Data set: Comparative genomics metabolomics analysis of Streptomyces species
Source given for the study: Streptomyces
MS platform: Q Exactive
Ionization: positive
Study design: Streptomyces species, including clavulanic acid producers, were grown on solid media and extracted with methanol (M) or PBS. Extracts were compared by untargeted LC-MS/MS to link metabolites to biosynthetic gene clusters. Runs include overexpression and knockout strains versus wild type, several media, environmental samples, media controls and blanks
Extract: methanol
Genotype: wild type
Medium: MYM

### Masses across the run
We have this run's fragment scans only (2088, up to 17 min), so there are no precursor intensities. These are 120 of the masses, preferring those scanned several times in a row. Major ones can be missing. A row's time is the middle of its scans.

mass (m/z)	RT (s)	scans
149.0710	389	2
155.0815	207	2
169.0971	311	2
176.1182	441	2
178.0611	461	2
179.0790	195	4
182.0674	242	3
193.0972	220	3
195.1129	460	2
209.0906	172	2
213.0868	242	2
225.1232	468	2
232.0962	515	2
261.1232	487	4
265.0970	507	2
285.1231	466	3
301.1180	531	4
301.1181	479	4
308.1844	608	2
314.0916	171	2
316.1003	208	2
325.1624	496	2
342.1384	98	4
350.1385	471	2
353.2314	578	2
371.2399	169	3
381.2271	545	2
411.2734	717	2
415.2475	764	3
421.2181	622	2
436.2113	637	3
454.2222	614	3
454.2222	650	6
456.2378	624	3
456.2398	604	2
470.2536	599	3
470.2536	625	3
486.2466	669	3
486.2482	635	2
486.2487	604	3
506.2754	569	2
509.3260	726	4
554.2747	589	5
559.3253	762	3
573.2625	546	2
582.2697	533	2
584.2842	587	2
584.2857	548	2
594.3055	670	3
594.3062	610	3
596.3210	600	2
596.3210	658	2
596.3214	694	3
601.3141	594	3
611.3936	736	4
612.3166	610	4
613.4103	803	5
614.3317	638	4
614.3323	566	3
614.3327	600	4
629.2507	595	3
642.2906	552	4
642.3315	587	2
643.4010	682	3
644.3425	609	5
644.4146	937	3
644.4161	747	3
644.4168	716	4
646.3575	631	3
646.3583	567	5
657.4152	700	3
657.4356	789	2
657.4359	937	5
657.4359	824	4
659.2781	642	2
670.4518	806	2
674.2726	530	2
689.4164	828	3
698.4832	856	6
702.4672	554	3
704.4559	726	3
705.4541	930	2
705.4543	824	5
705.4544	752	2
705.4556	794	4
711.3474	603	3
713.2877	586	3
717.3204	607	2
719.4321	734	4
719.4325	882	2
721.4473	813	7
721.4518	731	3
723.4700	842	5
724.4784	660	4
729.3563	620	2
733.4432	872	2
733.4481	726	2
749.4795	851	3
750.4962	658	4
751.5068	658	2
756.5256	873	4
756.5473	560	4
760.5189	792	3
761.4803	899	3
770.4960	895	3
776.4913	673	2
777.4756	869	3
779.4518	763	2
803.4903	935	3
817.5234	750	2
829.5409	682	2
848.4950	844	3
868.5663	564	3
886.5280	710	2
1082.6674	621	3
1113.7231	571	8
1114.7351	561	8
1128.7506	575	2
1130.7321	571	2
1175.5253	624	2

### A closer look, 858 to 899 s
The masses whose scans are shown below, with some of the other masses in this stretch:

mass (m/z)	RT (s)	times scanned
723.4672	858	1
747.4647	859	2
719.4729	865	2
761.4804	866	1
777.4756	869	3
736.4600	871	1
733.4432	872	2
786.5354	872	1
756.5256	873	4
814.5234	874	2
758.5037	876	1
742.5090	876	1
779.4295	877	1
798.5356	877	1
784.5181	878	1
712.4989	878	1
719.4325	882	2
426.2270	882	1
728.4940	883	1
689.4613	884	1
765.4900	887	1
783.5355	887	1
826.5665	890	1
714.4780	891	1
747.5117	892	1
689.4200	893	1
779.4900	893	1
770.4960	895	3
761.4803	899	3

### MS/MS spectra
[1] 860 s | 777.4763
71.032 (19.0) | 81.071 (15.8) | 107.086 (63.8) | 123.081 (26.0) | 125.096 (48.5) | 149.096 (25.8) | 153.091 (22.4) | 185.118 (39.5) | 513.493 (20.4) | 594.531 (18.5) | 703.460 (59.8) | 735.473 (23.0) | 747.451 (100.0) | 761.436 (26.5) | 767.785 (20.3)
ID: Best ion formula, uncertain: C41H70NaO12+. This scan alone may not settle the call.

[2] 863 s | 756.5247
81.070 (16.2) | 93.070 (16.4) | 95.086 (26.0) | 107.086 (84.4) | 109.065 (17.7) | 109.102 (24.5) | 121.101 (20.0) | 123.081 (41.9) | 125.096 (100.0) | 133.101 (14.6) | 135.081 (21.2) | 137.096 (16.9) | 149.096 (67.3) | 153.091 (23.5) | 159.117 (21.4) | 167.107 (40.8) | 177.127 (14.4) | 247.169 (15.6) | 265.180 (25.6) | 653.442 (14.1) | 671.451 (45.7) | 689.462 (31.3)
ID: Peaks explained: 149.096 C10H13O+, 125.096 C8H13O+, 107.086 C8H11+. C41H74NO11+; most likely C41H70O11 as [M+NH4]+. No structure assigned. Confidence 0.98.
Structure candidates for C41H70O11 [M+NH4]+, most likely first:
8% COC1CC(CC2CCC(C)C(C(C)C(=O)O)O2)OC2(OC(C)(C3CCC(C)(C4OC(C5OC(CO)(OC)C(C)CC5C)CC4C)O3)CC2C)C1C
4% COCC1(O)OC(C2CC(C)C(C3(C)CCC(C4(C)CC(C)C5(OC(CC6CCC(C)C(C(C)C(=O)O)O6)CC(OC)C5C)O4)O3)O2)C(C)CC1C
4% COC(=O)C(C)C1OC(CC2CC(OC)C(C)C3(O2)OC(C)(C2CCC(C)(C4OC(C5OC(O)(CO)C(C)CC5C)CC4C)O2)CC3C)CCC1C (in silico)
4% COC1CC(CC(O)CCC(C)C=C(C)C(=O)O)OC2(OC(C)(C3CCC(C)(C4OC(C5OC(OC)(OC)C(C)CC5C)CC4C)O3)CC2C)C1C
80% something else

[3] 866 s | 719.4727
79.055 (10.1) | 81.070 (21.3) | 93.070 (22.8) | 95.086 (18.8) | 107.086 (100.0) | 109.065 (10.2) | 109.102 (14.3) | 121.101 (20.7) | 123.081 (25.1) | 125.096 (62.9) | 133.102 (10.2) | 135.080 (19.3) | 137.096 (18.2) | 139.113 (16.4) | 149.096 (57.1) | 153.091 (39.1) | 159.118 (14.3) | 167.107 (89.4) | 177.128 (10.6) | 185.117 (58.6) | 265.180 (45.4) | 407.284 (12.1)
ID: Assigned product ions: 265.180 C16H25O3+, 185.117 C10H17O3+, 167.107 C10H15O2+, 149.096 C10H13O+, 125.096 C8H13O+, 107.086 C8H11+. Best ion formula, uncertain: C41H67O10+. Confidence 0.65.

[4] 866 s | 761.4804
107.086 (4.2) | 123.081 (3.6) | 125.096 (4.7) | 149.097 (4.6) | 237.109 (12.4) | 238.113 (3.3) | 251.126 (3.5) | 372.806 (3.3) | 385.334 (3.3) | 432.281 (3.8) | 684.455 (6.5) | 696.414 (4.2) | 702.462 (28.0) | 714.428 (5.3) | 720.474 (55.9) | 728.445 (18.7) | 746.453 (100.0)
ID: Peaks explained: 237.109 C11H18NaO4+, 149.097 C10H13O+, 125.096 C8H13O+, 107.086 C8H11+. Best ion formula, uncertain: C41H70NaO11+.

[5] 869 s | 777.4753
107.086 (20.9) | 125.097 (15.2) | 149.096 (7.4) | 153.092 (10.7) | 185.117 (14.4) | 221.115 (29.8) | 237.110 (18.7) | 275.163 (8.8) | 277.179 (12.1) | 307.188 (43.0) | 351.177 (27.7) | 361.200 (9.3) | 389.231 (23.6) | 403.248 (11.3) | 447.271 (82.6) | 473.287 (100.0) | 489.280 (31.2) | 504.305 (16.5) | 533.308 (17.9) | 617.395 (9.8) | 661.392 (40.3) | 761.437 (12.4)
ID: Assigned product ions: 661.392 C35H58NaO10+, 473.287 C26H42NaO6+, 447.271 C24H40NaO6+, 389.231 C21H34NaO5+, 307.188 C16H28NaO4+, 221.115 C11H18NaO3+. C41H70NaO12+; most likely C41H70O12 as [M+Na]+. No structure assigned. Confidence 0.85.

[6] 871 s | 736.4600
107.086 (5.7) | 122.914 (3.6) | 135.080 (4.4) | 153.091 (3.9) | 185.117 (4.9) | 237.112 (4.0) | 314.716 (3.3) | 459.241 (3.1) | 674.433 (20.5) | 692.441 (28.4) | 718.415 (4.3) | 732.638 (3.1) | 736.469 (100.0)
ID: By mass alone: 153.091 C9H13O2+, 107.086 C8H11+.

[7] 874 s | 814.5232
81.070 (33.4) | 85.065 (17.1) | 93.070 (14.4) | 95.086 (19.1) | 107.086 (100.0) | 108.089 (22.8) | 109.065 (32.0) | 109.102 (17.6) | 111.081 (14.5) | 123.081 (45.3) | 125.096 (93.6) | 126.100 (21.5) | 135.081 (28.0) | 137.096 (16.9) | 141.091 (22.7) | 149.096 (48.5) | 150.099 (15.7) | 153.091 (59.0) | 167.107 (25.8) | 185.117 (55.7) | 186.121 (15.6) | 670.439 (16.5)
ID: By mass alone: 149.096 C10H13O+, 125.096 C8H13O+, 123.081 C8H11O+, 107.086 C8H11+, 81.070 C6H9+.

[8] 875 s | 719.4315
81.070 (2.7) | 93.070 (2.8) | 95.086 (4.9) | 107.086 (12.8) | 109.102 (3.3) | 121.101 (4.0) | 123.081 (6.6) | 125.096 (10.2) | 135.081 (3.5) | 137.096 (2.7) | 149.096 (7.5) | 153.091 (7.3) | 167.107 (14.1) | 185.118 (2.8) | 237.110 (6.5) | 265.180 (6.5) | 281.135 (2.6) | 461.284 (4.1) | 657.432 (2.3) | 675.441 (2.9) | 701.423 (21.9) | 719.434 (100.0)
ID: Precursor loses H2O to 701.423. Best ion formula, uncertain: C38H64NaO11+. This scan alone may not settle the call. Confidence 0.58.

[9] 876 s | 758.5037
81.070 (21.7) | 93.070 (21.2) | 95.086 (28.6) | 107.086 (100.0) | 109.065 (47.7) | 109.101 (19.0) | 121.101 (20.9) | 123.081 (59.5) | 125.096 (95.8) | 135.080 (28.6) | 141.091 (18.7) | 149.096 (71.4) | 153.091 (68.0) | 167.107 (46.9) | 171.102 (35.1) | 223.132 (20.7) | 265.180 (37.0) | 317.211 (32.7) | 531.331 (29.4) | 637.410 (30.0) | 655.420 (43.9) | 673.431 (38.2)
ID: By mass alone: 149.096 C10H13O+, 125.096 C8H13O+, 123.081 C8H11O+, 109.065 C7H9O+, 107.086 C8H11+.

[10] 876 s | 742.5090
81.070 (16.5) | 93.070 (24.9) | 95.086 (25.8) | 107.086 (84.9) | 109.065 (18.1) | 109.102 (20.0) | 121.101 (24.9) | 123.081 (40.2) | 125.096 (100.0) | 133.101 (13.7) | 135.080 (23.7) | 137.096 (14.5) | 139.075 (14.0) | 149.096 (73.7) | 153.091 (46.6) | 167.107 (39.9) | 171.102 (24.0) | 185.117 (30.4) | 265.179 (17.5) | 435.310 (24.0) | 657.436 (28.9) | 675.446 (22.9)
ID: Fragments: 167.107 C10H15O2+, 153.091 C9H13O2+, 149.096 C10H13O+, 125.096 C8H13O+, 123.081 C8H11O+, 107.086 C8H11+. [M+NH4]+ of C40H68O11; best candidate, uncertain: Nigericin, COC1CC(CC2CCC(C)C(C(C)C(=O)O)O2)OC2(OC(C)(C3CCC(C)(C4OC(C5OC(O)(CO)C(C)CC5C)CC4C)O3)CC2C)C1C. Confidence 0.52.
Structure candidates for C40H68O11 [M+NH4]+, most likely first:
52% Nigericin, COC1CC(CC2CCC(C)C(C(C)C(=O)O)O2)OC2(OC(C)(C3CCC(C)(C4OC(C5OC(O)(CO)C(C)CC5C)CC4C)O3)CC2C)C1C
12% Abierixin, COC1CC(CC(O)CCC(C)C=C(C)C(=O)O)OC2(OC(C)(C3CCC(C)(C4OC(C5OC(O)(CO)C(C)CC5C)CC4C)O3)CC2C)C1C
4% CC1CC(C)C(O)(CO)OC1C1CC(C)C(C2(C)CCC(C3(C)CC(C)C4(OC(CC5CCC(C)C(C(C)C(=O)O)O5)CC(CO)C4C)O3)O2)O1
32% something else

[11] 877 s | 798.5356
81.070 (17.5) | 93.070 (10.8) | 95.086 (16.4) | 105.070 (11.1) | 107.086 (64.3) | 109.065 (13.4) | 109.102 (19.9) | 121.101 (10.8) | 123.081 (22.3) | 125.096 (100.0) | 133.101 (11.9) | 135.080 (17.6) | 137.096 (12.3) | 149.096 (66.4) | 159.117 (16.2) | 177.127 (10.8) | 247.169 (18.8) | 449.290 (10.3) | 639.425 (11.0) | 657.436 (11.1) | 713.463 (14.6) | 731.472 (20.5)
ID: Fragments: 149.096 C10H13O+, 125.096 C8H13O+, 107.086 C8H11+. [M+NH4]+ of C43H72O12; a weak lead is CCC(=O)OC1(CO)OC(C2CC(C)C(C3(C)CCC(C4(C)CC(C)C5(OC(CC6CCC(C)C(C(C)C(=O)O)O6)CC(OC)C5C)O4)O3)O2)C(C)CC1C or something close to it. Confidence 0.51.

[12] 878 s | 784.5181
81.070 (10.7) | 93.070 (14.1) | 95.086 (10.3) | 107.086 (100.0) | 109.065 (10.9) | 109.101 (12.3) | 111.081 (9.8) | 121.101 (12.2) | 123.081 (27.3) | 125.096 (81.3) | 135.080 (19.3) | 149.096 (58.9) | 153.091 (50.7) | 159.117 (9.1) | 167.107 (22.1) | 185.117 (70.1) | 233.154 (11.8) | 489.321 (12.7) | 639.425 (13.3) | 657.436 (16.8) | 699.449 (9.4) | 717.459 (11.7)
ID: Peaks explained: 125.096 C8H13O+, 107.086 C8H11+. [M+NH4]+ of C42H70O12; a weak lead is COC1CC(CC2CCC(C)C(C(C)C(=O)O)O2)OC2(OC(C)(C3CCC(C)(C4OC(C5OC(O)(COC(C)=O)C(C)CC5C)CC4C)O3)CC2C)C1C or something close to it. Confidence 0.52.
Structure candidates for C42H70O12 [M+NH4]+, most likely first:
39% COC1CC(CC2CCC(C)C(C(C)C(=O)O)O2)OC2(OC(C)(C3CCC(C)(C4OC(C5OC(O)(COC(C)=O)C(C)CC5C)CC4C)O3)CC2C)C1C
61% something else

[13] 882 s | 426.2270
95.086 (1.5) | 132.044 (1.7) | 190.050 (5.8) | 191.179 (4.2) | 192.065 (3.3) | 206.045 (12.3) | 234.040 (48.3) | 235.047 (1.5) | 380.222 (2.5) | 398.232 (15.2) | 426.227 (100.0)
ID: Precursor loses CO to 398.232. Fragment formulas: 398.232 C24H32NO4+, 234.040 C11H8NO5+, 206.045 C10H8NO4+, 190.050 C10H8NO3+. Best ion formula, uncertain: C25H32NO5+. Confidence 0.87.

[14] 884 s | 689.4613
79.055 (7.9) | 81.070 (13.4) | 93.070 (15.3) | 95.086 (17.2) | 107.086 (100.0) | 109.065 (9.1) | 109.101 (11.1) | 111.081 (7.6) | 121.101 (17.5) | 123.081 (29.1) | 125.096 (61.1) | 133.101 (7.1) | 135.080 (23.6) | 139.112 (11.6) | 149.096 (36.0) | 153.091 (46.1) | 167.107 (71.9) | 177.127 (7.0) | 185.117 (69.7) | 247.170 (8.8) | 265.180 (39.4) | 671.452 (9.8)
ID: Fragments: 167.107 C10H15O2+, 107.086 C8H11+. C40H65O9+; most likely C40H64O9 as [M+H]+. No structure assigned. Confidence 0.72.

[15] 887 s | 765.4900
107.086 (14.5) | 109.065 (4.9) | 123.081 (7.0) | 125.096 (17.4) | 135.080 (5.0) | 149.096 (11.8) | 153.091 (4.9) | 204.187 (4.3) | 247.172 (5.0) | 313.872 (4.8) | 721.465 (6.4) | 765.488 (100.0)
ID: By mass alone: 149.096 C10H13O+, 135.080 C9H11O+, 125.096 C8H13O+, 123.081 C8H11O+, 107.086 C8H11+.

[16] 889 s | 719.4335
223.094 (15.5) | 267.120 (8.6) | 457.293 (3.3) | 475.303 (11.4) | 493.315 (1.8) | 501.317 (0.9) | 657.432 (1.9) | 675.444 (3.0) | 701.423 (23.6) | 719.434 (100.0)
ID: Peaks explained: 701.423 C38H62NaO10+, 475.303 C26H44NaO6+, 267.120 C12H20NaO5+, 223.094 C10H16NaO4+. C38H64NaO11+; most likely C38H64O11 as [M+Na]+. No structure assigned. Confidence 0.97.

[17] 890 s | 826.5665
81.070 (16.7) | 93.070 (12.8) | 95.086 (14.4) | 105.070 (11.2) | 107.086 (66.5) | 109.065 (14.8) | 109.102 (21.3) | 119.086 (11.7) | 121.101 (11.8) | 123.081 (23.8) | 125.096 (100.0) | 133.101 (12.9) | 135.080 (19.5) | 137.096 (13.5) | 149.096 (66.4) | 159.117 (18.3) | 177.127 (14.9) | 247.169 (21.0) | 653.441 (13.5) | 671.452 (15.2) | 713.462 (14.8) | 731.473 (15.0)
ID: Assigned product ions: 149.096 C10H13O+, 125.096 C8H13O+, 107.086 C8H11+. [M+NH4]+ of C45H76O12; a weak lead is COC1CC(CC2CCC(C)C(C(C)C(=O)O)O2)OC2(OC(C)(C3CCC(C)(C4OC(C5OC(COC(=O)C(C)C)(OC)C(C)CC5C)CC4C)O3)CC2C)C1C or something close to it. Confidence 0.50.
Structure candidates for C45H76O12 [M+NH4]+, most likely first:
18% COC1CC(CC2CCC(C)C(C(C)C(=O)O)O2)OC2(OC(C)(C3CCC(C)(C4OC(C5OC(COC(=O)C(C)C)(OC)C(C)CC5C)CC4C)O3)CC2C)C1C
3% COC(=O)C(C)C1OC(CC2CC(OC)C(C)C3(O2)OC(C)(C2CCC(C)(C4OC(C5OC(O)(COC(=O)C(C)C)C(C)CC5C)CC4C)O2)CC3C)CCC1C (in silico)
79% something else

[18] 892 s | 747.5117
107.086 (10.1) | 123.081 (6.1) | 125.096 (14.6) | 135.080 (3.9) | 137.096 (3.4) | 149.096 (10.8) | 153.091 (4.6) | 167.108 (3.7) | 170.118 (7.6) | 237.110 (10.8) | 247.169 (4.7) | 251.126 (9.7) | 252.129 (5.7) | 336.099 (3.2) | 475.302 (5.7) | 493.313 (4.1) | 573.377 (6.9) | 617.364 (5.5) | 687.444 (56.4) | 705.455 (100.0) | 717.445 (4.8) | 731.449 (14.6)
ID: By mass alone: 170.118 C9H16NO2+, 149.096 C10H13O+, 125.096 C8H13O+, 123.081 C8H11O+, 107.086 C8H11+.

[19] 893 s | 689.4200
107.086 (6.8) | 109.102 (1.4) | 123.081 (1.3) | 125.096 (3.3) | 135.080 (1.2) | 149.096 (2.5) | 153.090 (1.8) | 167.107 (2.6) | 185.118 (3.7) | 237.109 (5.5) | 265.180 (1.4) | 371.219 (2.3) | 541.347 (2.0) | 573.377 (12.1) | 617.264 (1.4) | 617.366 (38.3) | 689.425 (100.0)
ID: By mass alone: 125.096 C8H13O+, 107.086 C8H11+.

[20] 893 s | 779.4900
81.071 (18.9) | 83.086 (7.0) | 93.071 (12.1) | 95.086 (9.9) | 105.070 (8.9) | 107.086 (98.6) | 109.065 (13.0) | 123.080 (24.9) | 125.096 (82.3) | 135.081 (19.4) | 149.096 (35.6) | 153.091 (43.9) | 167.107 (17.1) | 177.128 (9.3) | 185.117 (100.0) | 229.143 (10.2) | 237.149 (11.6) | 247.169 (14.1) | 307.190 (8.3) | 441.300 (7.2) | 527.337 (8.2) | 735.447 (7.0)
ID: By mass alone: 135.081 C9H11O+, 125.096 C8H13O+, 123.080 C8H11O+, 107.086 C8H11+, 81.071 C6H9+.

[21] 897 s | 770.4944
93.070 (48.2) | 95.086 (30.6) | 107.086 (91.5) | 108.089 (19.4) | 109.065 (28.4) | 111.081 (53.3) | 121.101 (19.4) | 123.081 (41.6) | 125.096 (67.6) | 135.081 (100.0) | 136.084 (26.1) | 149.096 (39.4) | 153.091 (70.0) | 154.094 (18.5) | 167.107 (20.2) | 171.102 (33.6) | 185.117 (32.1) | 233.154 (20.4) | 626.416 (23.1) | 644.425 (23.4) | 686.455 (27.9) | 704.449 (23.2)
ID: By mass alone: 135.081 C9H11O+, 125.096 C8H13O+, 111.081 C7H11O+, 107.086 C8H11+, 93.070 C7H9+.

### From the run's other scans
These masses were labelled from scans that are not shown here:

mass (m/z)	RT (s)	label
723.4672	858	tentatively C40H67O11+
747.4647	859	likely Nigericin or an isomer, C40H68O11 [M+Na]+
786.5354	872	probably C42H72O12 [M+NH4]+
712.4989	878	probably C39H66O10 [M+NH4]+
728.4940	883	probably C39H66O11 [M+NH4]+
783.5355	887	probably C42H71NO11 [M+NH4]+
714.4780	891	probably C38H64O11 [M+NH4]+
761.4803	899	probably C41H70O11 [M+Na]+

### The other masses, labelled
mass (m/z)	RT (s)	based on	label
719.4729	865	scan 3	tentatively C41H67O10+
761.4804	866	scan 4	tentatively C41H70NaO11+
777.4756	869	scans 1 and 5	probably C41H70O12 [M+Na]+
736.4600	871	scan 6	unknown
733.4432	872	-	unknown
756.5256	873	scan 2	probably C41H70O11 [M+NH4]+
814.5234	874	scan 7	unknown
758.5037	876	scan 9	unknown
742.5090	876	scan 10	tentatively Nigericin, C40H68O11 [M+NH4]+
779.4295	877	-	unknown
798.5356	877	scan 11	tentatively CCC(=O)OC1(CO)OC(C2CC(C)C(C3(C)CCC(C4(C)CC(C)C5(OC(CC6CCC(C)C(C(C)C(=O)O)O6)CC(OC)C5C)O4)O3)O2)C(C)CC1C or an isomer, C43H72O12 [M+NH4]+
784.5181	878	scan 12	tentatively COC1CC(CC2CCC(C)C(C(C)C(=O)O)O2)OC2(OC(C)(C3CCC(C)(C4OC(C5OC(O)(COC(C)=O)C(C)CC5C)CC4C)O3)CC2C)C1C or an isomer, C42H70O12 [M+NH4]+
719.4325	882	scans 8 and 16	probably C38H64O11 [M+Na]+
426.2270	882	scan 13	tentatively C25H32NO5+
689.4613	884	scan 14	probably C40H64O9 [M+H]+
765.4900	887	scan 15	unknown
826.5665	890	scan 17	tentatively COC1CC(CC2CCC(C)C(C(C)C(=O)O)O2)OC2(OC(C)(C3CCC(C)(C4OC(C5OC(COC(=O)C(C)C)(OC)C(C)CC5C)CC4C)O3)CC2C)C1C or an isomer, C45H76O12 [M+NH4]+
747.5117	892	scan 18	unknown
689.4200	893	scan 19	unknown
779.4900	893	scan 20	unknown
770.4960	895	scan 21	unknown